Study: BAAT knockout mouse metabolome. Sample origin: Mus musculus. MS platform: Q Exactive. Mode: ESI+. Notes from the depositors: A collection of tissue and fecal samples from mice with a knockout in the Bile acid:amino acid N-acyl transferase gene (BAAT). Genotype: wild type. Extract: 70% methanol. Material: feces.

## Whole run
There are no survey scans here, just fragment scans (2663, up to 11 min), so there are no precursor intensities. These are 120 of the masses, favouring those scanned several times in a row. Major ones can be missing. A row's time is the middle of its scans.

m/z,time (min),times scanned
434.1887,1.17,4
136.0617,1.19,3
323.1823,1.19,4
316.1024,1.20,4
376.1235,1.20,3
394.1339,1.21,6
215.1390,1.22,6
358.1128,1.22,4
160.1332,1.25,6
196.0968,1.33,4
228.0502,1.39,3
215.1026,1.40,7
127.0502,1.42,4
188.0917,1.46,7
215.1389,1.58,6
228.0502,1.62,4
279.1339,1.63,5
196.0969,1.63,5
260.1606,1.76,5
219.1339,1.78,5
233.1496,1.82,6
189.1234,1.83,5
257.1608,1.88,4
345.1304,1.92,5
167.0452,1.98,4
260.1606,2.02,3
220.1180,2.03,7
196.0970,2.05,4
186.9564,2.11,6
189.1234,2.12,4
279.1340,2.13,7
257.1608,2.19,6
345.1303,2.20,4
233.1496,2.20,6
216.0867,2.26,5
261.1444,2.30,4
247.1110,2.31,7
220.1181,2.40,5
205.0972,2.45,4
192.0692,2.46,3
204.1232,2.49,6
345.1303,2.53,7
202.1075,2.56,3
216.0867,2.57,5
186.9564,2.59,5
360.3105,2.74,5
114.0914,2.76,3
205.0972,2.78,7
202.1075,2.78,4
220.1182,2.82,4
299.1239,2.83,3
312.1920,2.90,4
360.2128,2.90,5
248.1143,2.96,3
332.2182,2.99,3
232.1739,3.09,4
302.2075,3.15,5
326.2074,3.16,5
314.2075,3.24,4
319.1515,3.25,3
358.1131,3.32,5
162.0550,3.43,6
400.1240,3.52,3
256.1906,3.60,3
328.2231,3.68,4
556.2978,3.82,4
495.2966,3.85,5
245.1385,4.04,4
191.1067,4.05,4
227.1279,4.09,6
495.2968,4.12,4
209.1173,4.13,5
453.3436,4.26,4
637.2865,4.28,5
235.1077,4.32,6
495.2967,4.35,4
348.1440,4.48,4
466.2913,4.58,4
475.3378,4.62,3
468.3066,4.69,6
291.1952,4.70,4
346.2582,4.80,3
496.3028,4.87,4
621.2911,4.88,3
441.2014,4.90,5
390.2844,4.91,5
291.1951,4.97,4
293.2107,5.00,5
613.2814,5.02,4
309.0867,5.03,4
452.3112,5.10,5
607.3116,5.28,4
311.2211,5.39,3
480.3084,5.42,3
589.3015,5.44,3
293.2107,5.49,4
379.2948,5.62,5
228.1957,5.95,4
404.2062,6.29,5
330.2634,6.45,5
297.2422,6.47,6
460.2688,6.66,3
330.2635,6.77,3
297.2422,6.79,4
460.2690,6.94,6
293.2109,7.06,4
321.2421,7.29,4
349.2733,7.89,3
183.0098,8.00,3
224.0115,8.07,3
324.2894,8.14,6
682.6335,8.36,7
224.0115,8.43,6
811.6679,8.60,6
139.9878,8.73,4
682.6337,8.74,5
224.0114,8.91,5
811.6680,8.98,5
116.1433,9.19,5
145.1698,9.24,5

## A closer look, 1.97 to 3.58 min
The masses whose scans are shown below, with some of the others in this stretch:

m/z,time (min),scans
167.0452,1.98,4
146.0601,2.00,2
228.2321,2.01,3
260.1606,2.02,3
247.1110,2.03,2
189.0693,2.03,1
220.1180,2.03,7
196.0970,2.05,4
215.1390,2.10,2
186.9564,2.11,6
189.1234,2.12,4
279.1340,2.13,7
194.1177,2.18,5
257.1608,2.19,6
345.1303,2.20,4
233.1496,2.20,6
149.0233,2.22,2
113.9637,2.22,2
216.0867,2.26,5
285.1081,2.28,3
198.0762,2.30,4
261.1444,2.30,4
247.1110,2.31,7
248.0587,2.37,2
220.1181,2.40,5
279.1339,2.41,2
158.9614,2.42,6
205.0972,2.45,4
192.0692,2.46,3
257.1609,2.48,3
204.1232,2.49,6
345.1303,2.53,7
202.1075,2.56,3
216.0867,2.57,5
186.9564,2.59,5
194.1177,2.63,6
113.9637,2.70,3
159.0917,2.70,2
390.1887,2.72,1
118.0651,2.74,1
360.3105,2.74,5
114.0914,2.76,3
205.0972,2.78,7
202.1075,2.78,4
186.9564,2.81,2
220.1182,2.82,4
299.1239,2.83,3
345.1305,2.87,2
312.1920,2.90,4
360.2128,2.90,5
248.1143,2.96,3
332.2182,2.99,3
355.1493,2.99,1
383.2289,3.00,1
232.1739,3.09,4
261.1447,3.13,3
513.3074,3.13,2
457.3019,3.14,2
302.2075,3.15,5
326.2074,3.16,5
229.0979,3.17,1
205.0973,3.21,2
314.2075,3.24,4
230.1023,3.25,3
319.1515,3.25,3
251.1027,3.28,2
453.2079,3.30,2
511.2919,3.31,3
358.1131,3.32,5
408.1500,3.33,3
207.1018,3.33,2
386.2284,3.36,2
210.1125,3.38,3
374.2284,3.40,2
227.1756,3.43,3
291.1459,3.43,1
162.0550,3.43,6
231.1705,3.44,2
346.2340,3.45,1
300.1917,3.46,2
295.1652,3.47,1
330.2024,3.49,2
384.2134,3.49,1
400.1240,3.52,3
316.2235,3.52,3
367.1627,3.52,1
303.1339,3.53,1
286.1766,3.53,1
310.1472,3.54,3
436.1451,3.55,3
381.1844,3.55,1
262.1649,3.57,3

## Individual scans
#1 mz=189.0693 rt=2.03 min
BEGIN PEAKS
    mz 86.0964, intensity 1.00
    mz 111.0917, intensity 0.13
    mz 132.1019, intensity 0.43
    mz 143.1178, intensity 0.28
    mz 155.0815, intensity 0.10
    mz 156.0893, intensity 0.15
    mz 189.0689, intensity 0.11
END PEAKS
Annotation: Small ions: 155.0815 C7H11N2O2+, 111.0917 C6H11N2+, 86.0964 C5H12N+.

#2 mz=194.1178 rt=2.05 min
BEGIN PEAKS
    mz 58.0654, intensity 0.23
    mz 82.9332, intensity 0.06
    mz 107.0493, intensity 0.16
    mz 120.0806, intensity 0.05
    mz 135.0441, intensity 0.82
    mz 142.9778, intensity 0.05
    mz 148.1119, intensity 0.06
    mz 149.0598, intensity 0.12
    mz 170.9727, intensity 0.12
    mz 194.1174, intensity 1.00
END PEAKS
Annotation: Tentatively (4-carboxyphenyl)methyl-trimethylazanium, C[N+](C)(C)Cc1ccc(C(=O)O)cc1 (C11H16NO2, [M]+).
Peak formulas, by exact mass: 194.1174 precursor; 149.0598 C9H9O2+; 148.1119 C10H14N+; 135.0441 C8H7O2+; 120.0806 C8H10N+; 107.0493 C7H7O+; 58.0654 C3H8N+
Ranked candidates for C11H16NO2 [M]+: (4-carboxyphenyl)methyl-trimethylazanium, C[N+](C)(C)Cc1ccc(C(=O)O)cc1 0.54; (3-carboxyphenyl)methyl-trimethylazanium, C[N+](C)(C)Cc1cccc(C(=O)O)c1 0.06; something else 0.40

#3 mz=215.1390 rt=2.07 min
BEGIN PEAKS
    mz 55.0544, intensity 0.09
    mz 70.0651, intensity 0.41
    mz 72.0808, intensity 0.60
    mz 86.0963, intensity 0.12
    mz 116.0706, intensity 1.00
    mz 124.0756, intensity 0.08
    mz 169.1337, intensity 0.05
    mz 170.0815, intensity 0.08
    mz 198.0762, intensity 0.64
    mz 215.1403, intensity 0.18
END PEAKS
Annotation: C10H19N2O3+; most likely C10H18N2O3 as [M+H]+. No structure assigned.
Peak formulas, by exact mass: 215.1403 precursor; 170.0815 C8H12NO3+; 169.1337 C9H17N2O+; 124.0756 C7H10NO+; 116.0706 C5H10NO2+; 86.0963 C5H12N+; 72.0808 C4H10N+; 70.0651 C4H8N+; 55.0544 C4H7+
Ranked candidates for C10H18N2O3 [M+H]+: Valylproline, CC(C)C(N)C(=O)N1CCCC1C(=O)O 0.26; something else 0.74

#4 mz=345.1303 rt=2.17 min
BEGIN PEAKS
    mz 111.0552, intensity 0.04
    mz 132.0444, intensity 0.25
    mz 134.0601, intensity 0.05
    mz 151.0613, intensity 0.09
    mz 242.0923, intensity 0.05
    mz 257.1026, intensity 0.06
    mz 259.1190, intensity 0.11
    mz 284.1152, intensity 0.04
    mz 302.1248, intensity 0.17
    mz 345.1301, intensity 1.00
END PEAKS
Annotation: Best ion formula, uncertain: C15H17N6O4+. May be an in-source fragment.
Peak formulas, by exact mass: 345.1301 precursor; 302.1248 C14H16N5O3+; 259.1190 C13H15N4O2+; 257.1026 C13H13N4O2+; 242.0923 C13H12N3O2+; 151.0613 C6H7N4O+; 134.0601 C8H8NO+; 132.0444 C8H6NO+; 111.0552 C5H7N2O+

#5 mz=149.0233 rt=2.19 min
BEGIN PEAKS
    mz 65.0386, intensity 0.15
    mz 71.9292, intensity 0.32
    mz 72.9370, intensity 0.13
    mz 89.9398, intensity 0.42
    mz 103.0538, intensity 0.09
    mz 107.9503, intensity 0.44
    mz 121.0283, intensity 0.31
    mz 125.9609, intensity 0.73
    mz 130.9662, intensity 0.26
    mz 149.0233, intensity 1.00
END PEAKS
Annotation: Likely inorganic or metal-containing ion.

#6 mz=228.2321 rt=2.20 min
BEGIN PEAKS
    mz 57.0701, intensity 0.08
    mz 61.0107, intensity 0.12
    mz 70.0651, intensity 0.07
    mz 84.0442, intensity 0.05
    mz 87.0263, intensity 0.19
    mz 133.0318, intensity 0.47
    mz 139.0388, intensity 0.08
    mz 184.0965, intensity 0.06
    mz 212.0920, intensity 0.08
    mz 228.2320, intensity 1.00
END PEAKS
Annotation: Likely inorganic or metal-containing ion. A better scan would help confirm this.

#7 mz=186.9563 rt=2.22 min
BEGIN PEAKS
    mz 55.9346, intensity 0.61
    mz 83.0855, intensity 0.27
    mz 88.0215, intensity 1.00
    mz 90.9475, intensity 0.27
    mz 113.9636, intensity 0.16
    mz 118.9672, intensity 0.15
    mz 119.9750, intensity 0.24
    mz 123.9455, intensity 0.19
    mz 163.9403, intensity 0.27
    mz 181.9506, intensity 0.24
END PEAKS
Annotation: Likely inorganic or metal-containing ion.

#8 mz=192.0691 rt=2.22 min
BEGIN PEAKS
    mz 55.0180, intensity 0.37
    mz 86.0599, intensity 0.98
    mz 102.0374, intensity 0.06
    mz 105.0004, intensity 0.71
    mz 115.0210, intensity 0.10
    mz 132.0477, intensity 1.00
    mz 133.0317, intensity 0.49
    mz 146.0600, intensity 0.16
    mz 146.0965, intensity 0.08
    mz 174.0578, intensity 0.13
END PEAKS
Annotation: Likely 3-(2-acetamidoethylsulfanyl)propanoic acid, CC(=O)NCCSCCC(=O)O (C7H13NO3S, [M+H]+). Class: Carboxylic acids and derivatives.
Peak formulas, by exact mass: 174.0578 C7H12NO2S+; 133.0317 C5H9O2S+; 132.0477 C5H10NOS+; 115.0210 C5H7OS+; 105.0004 C3H5O2S+; 102.0374 C4H8NS+; 86.0599 C4H8NO+; 55.0180 C3H3O+
Ranked candidates for C7H13NO3S [M+H]+: 3-(2-acetamidoethylsulfanyl)propanoic acid, CC(=O)NCCSCCC(=O)O 0.72; something else 0.28

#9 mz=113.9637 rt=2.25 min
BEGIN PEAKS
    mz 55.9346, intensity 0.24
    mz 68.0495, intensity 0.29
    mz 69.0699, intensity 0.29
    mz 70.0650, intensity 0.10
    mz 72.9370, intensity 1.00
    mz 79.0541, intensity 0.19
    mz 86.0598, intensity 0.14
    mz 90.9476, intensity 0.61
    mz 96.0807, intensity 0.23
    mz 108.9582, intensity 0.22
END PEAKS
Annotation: Probably not a sample metabolite as such: iron adduct ion, FeC2H4NO+.

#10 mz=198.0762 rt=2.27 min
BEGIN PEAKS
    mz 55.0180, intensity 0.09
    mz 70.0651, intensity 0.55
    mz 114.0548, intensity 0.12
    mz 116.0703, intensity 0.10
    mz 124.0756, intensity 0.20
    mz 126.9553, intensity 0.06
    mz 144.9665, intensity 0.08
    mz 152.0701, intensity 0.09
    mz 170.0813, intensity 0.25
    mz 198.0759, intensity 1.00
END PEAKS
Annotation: Likely Succinyl-L-proline, O=C(O)CCC(=O)N1CCCC1C(=O)O (C9H13NO5, [M+H-H2O]+).
Peak formulas, by exact mass: 198.0759 precursor; 170.0813 C8H12NO3+; 152.0701 C8H10NO2+; 124.0756 C7H10NO+; 116.0703 C5H10NO2+; 114.0548 C5H8NO2+; 70.0651 C4H8N+ pyrrolinium (proline/pyrrolidine immonium); 55.0180 C3H3O+
Ranked candidates for C9H13NO5 [M+H-H2O]+: Succinyl-L-proline, O=C(O)CCC(=O)N1CCCC1C(=O)O 0.78; something else 0.22

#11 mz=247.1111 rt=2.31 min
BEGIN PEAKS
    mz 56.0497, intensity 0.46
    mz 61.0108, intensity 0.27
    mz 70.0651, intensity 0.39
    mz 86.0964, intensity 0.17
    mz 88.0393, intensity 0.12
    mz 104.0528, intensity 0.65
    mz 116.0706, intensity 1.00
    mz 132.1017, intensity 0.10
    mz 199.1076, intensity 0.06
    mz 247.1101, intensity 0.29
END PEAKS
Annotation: Likely Methionylproline, CSCCC(N)C(=O)N1CCCC1C(=O)O or a close isomer (C10H18N2O3S, [M+H]+).
Peak formulas, by exact mass: 247.1101 precursor; 199.1076 C9H15N2O3+; 132.1017 C6H14NO2+; 116.0706 C5H10NO2+; 104.0528 C4H10NS+; 88.0393 C3H6NO2+; 86.0964 C5H12N+; 70.0651 C4H8N+; 61.0108 C2H5S+; 56.0497 C3H6N+

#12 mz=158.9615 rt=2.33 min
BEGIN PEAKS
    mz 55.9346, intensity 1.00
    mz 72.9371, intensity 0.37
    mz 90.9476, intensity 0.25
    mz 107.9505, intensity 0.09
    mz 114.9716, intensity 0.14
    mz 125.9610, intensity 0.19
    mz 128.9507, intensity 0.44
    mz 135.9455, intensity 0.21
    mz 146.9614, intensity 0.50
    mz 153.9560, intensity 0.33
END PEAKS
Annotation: Likely salt cluster ion.

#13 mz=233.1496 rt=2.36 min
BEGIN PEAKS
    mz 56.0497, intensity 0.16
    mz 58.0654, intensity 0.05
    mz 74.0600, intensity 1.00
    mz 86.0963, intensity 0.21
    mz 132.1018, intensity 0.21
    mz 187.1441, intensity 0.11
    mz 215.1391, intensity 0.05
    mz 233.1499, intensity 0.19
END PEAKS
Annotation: C10H21N2O4+; most likely C10H20N2O4 as [M+H]+. No structure assigned. Class: Carboxylic acids and derivatives.
Peak formulas, by exact mass: 233.1499 precursor; 215.1391 C10H19N2O3+; 187.1441 C9H19N2O2+; 132.1018 C6H14NO2+; 86.0963 C5H12N+; 74.0600 C3H8NO+; 58.0654 C3H8N+; 56.0497 C3H6N+

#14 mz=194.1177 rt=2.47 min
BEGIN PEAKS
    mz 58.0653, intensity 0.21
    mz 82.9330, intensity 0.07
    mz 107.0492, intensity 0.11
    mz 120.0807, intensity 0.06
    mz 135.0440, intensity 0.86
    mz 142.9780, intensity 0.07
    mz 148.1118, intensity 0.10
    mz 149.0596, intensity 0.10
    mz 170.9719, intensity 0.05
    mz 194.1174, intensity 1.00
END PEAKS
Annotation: Tentatively (4-carboxyphenyl)methyl-trimethylazanium, C[N+](C)(C)Cc1ccc(C(=O)O)cc1 (C11H16NO2, [M]+).
Peak formulas, by exact mass: 194.1174 precursor; 149.0596 C9H9O2+; 148.1118 C10H14N+; 135.0440 C8H7O2+; 120.0807 C8H10N+; 107.0492 C7H7O+; 58.0653 C3H8N+
Ranked candidates for C11H16NO2 [M]+: (4-carboxyphenyl)methyl-trimethylazanium, C[N+](C)(C)Cc1ccc(C(=O)O)cc1 0.53; (3-carboxyphenyl)methyl-trimethylazanium, C[N+](C)(C)Cc1cccc(C(=O)O)c1 0.06; something else 0.41

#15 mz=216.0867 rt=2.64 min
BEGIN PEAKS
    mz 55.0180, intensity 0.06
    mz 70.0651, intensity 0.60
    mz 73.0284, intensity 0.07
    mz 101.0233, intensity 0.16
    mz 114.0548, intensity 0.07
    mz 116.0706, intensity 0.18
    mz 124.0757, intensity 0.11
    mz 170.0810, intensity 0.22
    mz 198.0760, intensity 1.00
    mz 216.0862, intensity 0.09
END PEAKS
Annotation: Likely Succinyl-L-proline, O=C(O)CCC(=O)N1CCCC1C(=O)O (C9H13NO5, [M+H]+). Class: Carboxylic acids and derivatives.
Peak formulas, by exact mass: 216.0862 precursor; 198.0760 C9H12NO4+; 170.0810 C8H12NO3+; 124.0757 C7H10NO+; 116.0706 C5H10NO2+; 114.0548 C5H8NO2+; 101.0233 C4H5O3+; 73.0284 C3H5O2+; 70.0651 C4H8N+ pyrrolinium (proline/pyrrolidine immonium); 55.0180 C3H3O+
Ranked candidates for C9H13NO5 [M+H]+: Succinyl-L-proline, O=C(O)CCC(=O)N1CCCC1C(=O)O 0.78; something else 0.22

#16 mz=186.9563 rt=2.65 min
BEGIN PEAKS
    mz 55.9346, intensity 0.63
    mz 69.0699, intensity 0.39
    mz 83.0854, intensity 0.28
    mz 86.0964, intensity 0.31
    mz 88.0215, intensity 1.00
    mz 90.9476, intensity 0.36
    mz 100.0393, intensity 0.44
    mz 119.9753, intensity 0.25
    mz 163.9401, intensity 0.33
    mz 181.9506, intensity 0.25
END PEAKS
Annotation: Likely inorganic or metal-containing ion.

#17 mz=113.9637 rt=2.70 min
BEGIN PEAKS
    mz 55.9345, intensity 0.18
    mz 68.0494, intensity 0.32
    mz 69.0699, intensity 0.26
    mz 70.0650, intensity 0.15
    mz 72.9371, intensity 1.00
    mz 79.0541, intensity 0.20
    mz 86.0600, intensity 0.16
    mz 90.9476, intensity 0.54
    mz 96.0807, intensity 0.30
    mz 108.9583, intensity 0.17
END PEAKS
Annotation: Probably not a sample metabolite as such: iron adduct ion, FeC2H4NO+.

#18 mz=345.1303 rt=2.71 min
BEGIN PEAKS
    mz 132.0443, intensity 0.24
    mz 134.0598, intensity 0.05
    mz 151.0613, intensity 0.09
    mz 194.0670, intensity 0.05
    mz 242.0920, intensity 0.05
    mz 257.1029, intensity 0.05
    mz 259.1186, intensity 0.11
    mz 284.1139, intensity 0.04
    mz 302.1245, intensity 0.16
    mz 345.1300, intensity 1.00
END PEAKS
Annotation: Best ion formula, uncertain: C15H17N6O4+. May be an in-source fragment.
Peak formulas, by exact mass: 345.1300 precursor; 302.1245 C14H16N5O3+; 284.1139 C14H14N5O2+; 259.1186 C13H15N4O2+; 257.1029 C13H13N4O2+; 242.0920 C13H12N3O2+; 194.0670 C7H8N5O2+; 151.0613 C6H7N4O+; 134.0598 C8H8NO+; 132.0443 C8H6NO+

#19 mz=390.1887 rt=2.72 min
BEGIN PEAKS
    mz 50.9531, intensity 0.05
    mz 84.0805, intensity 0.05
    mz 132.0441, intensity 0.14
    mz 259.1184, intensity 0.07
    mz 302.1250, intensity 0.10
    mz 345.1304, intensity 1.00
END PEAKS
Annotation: Mass differences fit C2H7N to 345.1304. Small ions: 84.0805 C5H10N+.

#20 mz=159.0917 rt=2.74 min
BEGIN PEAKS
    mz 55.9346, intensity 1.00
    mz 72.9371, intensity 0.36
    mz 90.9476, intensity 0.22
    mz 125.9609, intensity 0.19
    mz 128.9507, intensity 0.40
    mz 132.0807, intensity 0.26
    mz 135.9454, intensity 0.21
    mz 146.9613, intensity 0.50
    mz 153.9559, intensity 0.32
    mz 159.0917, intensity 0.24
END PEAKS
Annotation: Likely inorganic or metal-containing ion.

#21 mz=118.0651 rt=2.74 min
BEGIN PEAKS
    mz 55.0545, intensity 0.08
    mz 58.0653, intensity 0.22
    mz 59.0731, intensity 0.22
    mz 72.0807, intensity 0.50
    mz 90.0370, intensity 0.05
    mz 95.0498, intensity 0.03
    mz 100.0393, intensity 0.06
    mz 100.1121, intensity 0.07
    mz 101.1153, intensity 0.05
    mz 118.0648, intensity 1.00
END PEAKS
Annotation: The ion is C8H8N+.

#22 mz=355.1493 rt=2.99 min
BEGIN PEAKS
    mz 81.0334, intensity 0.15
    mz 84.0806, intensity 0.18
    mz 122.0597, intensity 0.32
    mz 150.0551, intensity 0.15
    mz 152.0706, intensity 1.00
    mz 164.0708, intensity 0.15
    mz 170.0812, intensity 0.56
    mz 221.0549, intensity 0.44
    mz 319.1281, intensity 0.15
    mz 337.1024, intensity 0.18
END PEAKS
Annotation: Best ion formula, uncertain: C16H23N2O7+.
Peak formulas, by exact mass: 319.1281 C16H19N2O5+; 221.0549 C10H9N2O4+; 170.0812 C8H12NO3+; 164.0708 C9H10NO2+; 152.0706 C8H10NO2+; 150.0551 C8H8NO2+; 122.0597 C7H8NO+; 84.0806 C5H10N+; 81.0334 C5H5O+

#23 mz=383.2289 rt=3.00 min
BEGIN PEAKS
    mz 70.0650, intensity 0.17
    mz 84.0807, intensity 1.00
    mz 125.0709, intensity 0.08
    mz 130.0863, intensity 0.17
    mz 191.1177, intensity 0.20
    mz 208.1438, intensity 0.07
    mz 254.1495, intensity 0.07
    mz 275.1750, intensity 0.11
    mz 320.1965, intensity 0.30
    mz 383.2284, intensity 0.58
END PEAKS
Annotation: C18H31N4O5+; most likely C18H30N4O5 as [M+H]+. No structure assigned. Class: Carboxylic acids and derivatives.
Peak formulas, by exact mass: 383.2284 precursor; 320.1965 C17H26N3O3+; 275.1750 C16H23N2O2+; 254.1495 C12H20N3O3+; 208.1438 C11H18N3O+; 191.1177 C11H15N2O+; 130.0863 C6H12NO2+; 125.0709 C6H9N2O+; 84.0807 C5H10N+; 70.0650 C4H8N+

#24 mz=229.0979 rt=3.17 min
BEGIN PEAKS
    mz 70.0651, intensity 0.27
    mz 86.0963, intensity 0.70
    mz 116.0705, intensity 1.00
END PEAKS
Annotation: Best ion formula, uncertain: C13H13N2O2+. Another ion of the same compound would help confirm this.

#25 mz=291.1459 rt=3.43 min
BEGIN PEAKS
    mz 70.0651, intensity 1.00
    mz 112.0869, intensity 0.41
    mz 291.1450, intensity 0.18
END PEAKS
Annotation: Small ions: 112.0869 C5H10N3+, 70.0651 C4H8N+. Ranked ion formulas (unconfirmed): C14H19N4O3+ 0.23.

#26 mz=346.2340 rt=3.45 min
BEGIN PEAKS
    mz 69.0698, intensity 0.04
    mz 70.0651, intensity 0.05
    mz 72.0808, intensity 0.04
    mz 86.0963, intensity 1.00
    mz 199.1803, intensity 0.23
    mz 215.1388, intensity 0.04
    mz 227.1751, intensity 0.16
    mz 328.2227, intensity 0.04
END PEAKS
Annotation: [M+H]+ of C16H31N3O5; a weak lead is Leu-Leu-Thr, CC(C)CC(N)C(=O)NC(CC(C)C)C(=O)NC(C(=O)O)C(C)O or something close to it. Class: Polypeptides.
Peak formulas, by exact mass: 328.2227 C16H30N3O4+; 227.1751 C12H23N2O2+; 215.1388 C10H19N2O3+; 199.1803 C11H23N2O+; 86.0963 C5H12N+; 72.0808 C4H10N+; 70.0651 C4H8N+; 69.0698 C5H9+

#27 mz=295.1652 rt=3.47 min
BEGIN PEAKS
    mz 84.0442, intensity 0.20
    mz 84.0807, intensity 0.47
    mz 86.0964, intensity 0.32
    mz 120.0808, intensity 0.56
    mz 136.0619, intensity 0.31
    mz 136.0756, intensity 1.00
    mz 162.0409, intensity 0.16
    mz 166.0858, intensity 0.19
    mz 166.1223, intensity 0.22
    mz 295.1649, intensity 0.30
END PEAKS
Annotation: C15H23N2O4+; most likely C15H22N2O4 as [M+H]+. No structure assigned. Class: Carboxylic acids and derivatives.
Peak formulas, by exact mass: 295.1649 precursor; 166.1223 C10H16NO+; 166.0858 C9H12NO2+; 136.0756 C8H10NO+; 120.0808 C8H10N+; 86.0964 C5H12N+; 84.0807 C5H10N+; 84.0442 C4H6NO+
Ranked candidates for C15H22N2O4 [M+H]+: H-Tyr-Leu-OH, CC(C)CC(NC(=O)C(N)Cc1ccc(O)cc1)C(=O)O 0.11; H-Tyr-Ile-OH, CCC(C)C(NC(=O)C(N)Cc1ccc(O)cc1)C(=O)O 0.07; something else 0.82

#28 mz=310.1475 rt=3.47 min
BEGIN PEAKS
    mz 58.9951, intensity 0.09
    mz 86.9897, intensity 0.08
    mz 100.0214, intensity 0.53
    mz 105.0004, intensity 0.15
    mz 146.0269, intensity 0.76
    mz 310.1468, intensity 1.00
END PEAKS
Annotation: Ranked ion formulas (unconfirmed): C16H24NO3S+ 0.85. The first would be C16H23NO3S as [M+H]+. Assuming C16H24NO3S+: fragments: 146.0269 C5H8NO2S+, 105.0004 C3H5O2S+, 100.0214 C4H6NS+, 86.9897 C3H3OS+, 58.9951 C2H3S+.

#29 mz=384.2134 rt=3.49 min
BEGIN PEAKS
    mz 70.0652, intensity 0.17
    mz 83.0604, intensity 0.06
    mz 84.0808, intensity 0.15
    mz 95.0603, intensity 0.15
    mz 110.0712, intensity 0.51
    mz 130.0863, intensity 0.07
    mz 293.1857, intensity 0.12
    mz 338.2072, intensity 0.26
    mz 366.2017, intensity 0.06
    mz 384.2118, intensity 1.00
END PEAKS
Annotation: C18H30N3O6+; most likely C18H29N3O6 as [M+H]+. No structure assigned.
Peak formulas, by exact mass: 384.2118 precursor; 366.2017 C18H28N3O5+; 338.2072 C17H28N3O4+; 293.1857 C16H25N2O3+; 130.0863 C6H12NO2+; 110.0712 C5H8N3+; 95.0603 C5H7N2+; 84.0808 C5H10N+; 83.0604 C4H7N2+; 70.0652 C4H8N+
Ranked candidates for C18H29N3O6 [M+H]+: O=C(O)CCCCCCCCCC(O)C(=O)NC(Cc1cnc[nH]1)C(=O)O (in silico) 0.12; O=C(CCCCCCCC(=O)OCCCO)NC(Cc1c[nH]cn1)C(=O)O (in silico) 0.03; something else 0.85

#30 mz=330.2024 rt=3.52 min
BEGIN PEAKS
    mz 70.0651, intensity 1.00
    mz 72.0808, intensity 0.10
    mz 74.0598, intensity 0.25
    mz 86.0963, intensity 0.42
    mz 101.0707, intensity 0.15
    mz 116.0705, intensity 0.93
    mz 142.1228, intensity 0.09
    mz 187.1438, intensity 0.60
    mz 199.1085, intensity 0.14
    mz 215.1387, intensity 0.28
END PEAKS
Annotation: C15H28N3O5+; most likely C15H27N3O5 as [M+H]+. No structure assigned. Class: Carboxylic acids and derivatives.
Peak formulas, by exact mass: 215.1387 C10H19N2O3+; 199.1085 C9H15N2O3+; 187.1438 C9H19N2O2+; 142.1228 C8H16NO+; 116.0705 C5H10NO2+; 101.0707 C4H9N2O+; 86.0963 C5H12N+; 74.0598 C3H8NO+; 72.0808 C4H10N+; 70.0651 C4H8N+
Ranked candidates for C15H27N3O5 [M+H]+: Thr-Ile-Pro, CCC(C)C(NC(=O)C(N)C(C)O)C(=O)N1CCCC1C(=O)O 0.17; Thr-Leu-Pro, CC(C)CC(NC(=O)C(N)C(C)O)C(=O)N1CCCC1C(=O)O 0.09; something else 0.74

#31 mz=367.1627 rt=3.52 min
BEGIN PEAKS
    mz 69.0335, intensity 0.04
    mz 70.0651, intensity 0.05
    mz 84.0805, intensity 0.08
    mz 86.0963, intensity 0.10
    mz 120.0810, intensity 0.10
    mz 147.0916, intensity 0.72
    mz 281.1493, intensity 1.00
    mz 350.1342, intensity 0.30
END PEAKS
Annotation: Best ion formula, uncertain: C16H28KN2O5+. Another ion of the same compound would help confirm this.
Peak formulas, by exact mass: 281.1493 C14H21N2O4+; 147.0916 C9H11N2+; 120.0810 C8H10N+; 86.0963 C5H12N+; 84.0805 C5H10N+; 70.0651 C4H8N+; 69.0335 C4H5O+

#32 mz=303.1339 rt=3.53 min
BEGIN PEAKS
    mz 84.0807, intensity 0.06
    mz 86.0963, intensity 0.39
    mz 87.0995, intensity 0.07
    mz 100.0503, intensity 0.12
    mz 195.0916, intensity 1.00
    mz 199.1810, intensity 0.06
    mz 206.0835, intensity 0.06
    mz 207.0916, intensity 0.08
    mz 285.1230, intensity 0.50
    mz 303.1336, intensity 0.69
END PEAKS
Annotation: Tentatively Aspergillspin B, OCC(O)C(O)CC(O)c1nccc2c1[nH]c1ccccc12 (C16H18N2O4, [M+H]+).
Peak formulas, by exact mass: 303.1336 precursor; 285.1230 C16H17N2O3+; 207.0916 C14H11N2+; 195.0916 C13H11N2+; 86.0963 C5H12N+; 84.0807 C5H10N+
Ranked candidates for C16H18N2O4 [M+H]+: Aspergillspin B, OCC(O)C(O)CC(O)c1nccc2c1[nH]c1ccccc12 0.67; something else 0.33

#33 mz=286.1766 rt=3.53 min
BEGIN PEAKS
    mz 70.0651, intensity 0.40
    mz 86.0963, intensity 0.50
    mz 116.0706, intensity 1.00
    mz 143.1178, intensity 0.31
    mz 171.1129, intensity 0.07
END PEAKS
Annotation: [M+H]+ of C13H23N3O4; a weak lead is Ala-Val-Pro, CC(N)C(=O)NC(C(=O)N1CCCC1C(=O)O)C(C)C or something close to it. Class: Carboxylic acids and derivatives.
Peak formulas, by exact mass: 171.1129 C8H15N2O2+; 143.1178 C7H15N2O+; 116.0706 C5H10NO2+; 86.0963 C5H12N+; 70.0651 C4H8N+

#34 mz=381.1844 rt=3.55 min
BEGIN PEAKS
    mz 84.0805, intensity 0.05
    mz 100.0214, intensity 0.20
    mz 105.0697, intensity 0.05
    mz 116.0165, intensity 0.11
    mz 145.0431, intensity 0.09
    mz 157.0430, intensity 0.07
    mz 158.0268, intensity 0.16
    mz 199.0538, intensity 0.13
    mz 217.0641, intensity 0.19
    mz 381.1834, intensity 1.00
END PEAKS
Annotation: Best ion formula, uncertain: C18H26N3O6+. What was isolated is the M+1 isotope of that ion.

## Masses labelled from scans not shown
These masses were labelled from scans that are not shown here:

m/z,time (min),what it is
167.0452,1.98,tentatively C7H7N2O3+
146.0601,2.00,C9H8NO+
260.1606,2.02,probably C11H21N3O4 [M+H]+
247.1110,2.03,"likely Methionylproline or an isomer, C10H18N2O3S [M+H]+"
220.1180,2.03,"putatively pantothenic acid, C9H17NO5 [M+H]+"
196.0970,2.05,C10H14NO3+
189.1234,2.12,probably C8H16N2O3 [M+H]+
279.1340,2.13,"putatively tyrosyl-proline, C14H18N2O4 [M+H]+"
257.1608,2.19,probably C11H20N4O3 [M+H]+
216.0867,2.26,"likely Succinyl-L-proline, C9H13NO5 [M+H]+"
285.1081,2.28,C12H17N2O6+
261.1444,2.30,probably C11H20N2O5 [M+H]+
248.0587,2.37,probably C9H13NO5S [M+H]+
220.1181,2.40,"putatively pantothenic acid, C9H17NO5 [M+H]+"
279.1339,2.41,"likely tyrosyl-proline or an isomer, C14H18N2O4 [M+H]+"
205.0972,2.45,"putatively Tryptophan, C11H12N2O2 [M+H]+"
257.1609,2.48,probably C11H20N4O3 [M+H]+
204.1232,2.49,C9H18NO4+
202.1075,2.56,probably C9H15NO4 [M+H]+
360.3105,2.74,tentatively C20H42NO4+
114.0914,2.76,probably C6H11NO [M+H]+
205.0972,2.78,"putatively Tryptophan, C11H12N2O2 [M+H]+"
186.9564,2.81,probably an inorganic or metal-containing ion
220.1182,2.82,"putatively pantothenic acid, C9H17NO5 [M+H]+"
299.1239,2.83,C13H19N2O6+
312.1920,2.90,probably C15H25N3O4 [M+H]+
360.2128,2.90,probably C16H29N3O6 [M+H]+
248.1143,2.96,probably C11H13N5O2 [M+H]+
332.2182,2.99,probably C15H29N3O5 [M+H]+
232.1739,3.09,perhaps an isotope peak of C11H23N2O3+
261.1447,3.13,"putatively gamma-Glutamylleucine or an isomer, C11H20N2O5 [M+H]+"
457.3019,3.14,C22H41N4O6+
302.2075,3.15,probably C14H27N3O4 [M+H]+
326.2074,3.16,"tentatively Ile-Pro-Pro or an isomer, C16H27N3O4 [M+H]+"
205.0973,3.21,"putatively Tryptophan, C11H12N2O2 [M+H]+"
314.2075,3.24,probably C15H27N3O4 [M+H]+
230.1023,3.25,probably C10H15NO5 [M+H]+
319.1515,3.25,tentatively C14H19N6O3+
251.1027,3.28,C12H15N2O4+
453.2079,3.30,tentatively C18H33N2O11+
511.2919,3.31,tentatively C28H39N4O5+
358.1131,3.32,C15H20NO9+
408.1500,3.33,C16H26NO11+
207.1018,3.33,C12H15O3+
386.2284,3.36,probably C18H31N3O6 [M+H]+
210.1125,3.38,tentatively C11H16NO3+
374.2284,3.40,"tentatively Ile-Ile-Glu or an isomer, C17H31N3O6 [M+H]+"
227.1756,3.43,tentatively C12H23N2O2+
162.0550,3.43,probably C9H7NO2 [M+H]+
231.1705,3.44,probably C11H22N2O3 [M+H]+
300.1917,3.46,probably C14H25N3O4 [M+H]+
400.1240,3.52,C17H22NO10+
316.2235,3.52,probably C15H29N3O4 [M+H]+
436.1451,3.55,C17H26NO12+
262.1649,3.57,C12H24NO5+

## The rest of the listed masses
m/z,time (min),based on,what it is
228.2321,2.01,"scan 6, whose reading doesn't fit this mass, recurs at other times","no label (perhaps background, or a peak's tail)"
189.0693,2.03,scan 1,no label
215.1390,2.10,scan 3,probably C10H18N2O3 [M+H]+
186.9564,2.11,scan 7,probably an inorganic or metal-containing ion
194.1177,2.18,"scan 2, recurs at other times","tentatively (4-carboxyphenyl)methyl-trimethylazanium, C11H16NO2 [M]+, usually a lab contaminant (perhaps background, or a peak's tail)"
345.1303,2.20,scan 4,tentatively C15H17N6O4+
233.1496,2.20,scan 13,probably C10H20N2O4 [M+H]+
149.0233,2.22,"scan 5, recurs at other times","probably an inorganic or metal-containing ion (perhaps background, or a peak's tail)"
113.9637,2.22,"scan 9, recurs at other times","probably an iron adduct ion (perhaps background, or a peak's tail)"
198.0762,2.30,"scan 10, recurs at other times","likely Succinyl-L-proline, C9H13NO5 [M+H-H2O]+ (perhaps background, or a peak's tail)"
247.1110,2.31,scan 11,"likely Methionylproline or an isomer, C10H18N2O3S [M+H]+"
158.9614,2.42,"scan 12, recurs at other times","probably a salt cluster ion (perhaps background, or a peak's tail)"
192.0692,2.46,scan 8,"likely 3-(2-acetamidoethylsulfanyl)propanoic acid, C7H13NO3S [M+H]+"
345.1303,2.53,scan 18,tentatively C15H17N6O4+
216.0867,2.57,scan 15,"likely Succinyl-L-proline, C9H13NO5 [M+H]+"
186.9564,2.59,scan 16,probably an inorganic or metal-containing ion
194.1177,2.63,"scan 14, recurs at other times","tentatively (4-carboxyphenyl)methyl-trimethylazanium, C11H16NO2 [M]+, usually a lab contaminant (perhaps background, or a peak's tail)"
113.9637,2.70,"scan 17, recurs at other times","probably an iron adduct ion (perhaps background, or a peak's tail)"
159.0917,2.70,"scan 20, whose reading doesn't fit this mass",no label
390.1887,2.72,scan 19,no label
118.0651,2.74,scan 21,probably C8H8N+
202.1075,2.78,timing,probably [M+H-H2O]+ of the molecule that gives 220.1182 (putatively pantothenic acid)
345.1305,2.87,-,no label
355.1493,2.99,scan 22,tentatively C16H23N2O7+
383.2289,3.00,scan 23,probably C18H30N4O5 [M+H]+
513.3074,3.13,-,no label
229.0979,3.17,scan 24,tentatively C13H13N2O2+
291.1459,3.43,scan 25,no label
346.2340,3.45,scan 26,"tentatively Leu-Leu-Thr or an isomer, C16H31N3O5 [M+H]+"
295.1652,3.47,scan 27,probably C15H22N2O4 [M+H]+
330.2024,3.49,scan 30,probably C15H27N3O5 [M+H]+
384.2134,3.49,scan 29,probably C18H29N3O6 [M+H]+
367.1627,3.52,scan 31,tentatively C16H28KN2O5+
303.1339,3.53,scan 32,"tentatively Aspergillspin B, C16H18N2O4 [M+H]+"
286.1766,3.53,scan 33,"tentatively Ala-Val-Pro or an isomer, C13H23N3O4 [M+H]+"
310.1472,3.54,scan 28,no label
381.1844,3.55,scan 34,perhaps an isotope peak of C18H26N3O6+

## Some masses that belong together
- At 2.82 min, 2 masses probably come from one molecule, putatively pantothenic acid (C9H17NO5): 220.1182 [M+H]+ and 202.1075 [M+H-H2O]+.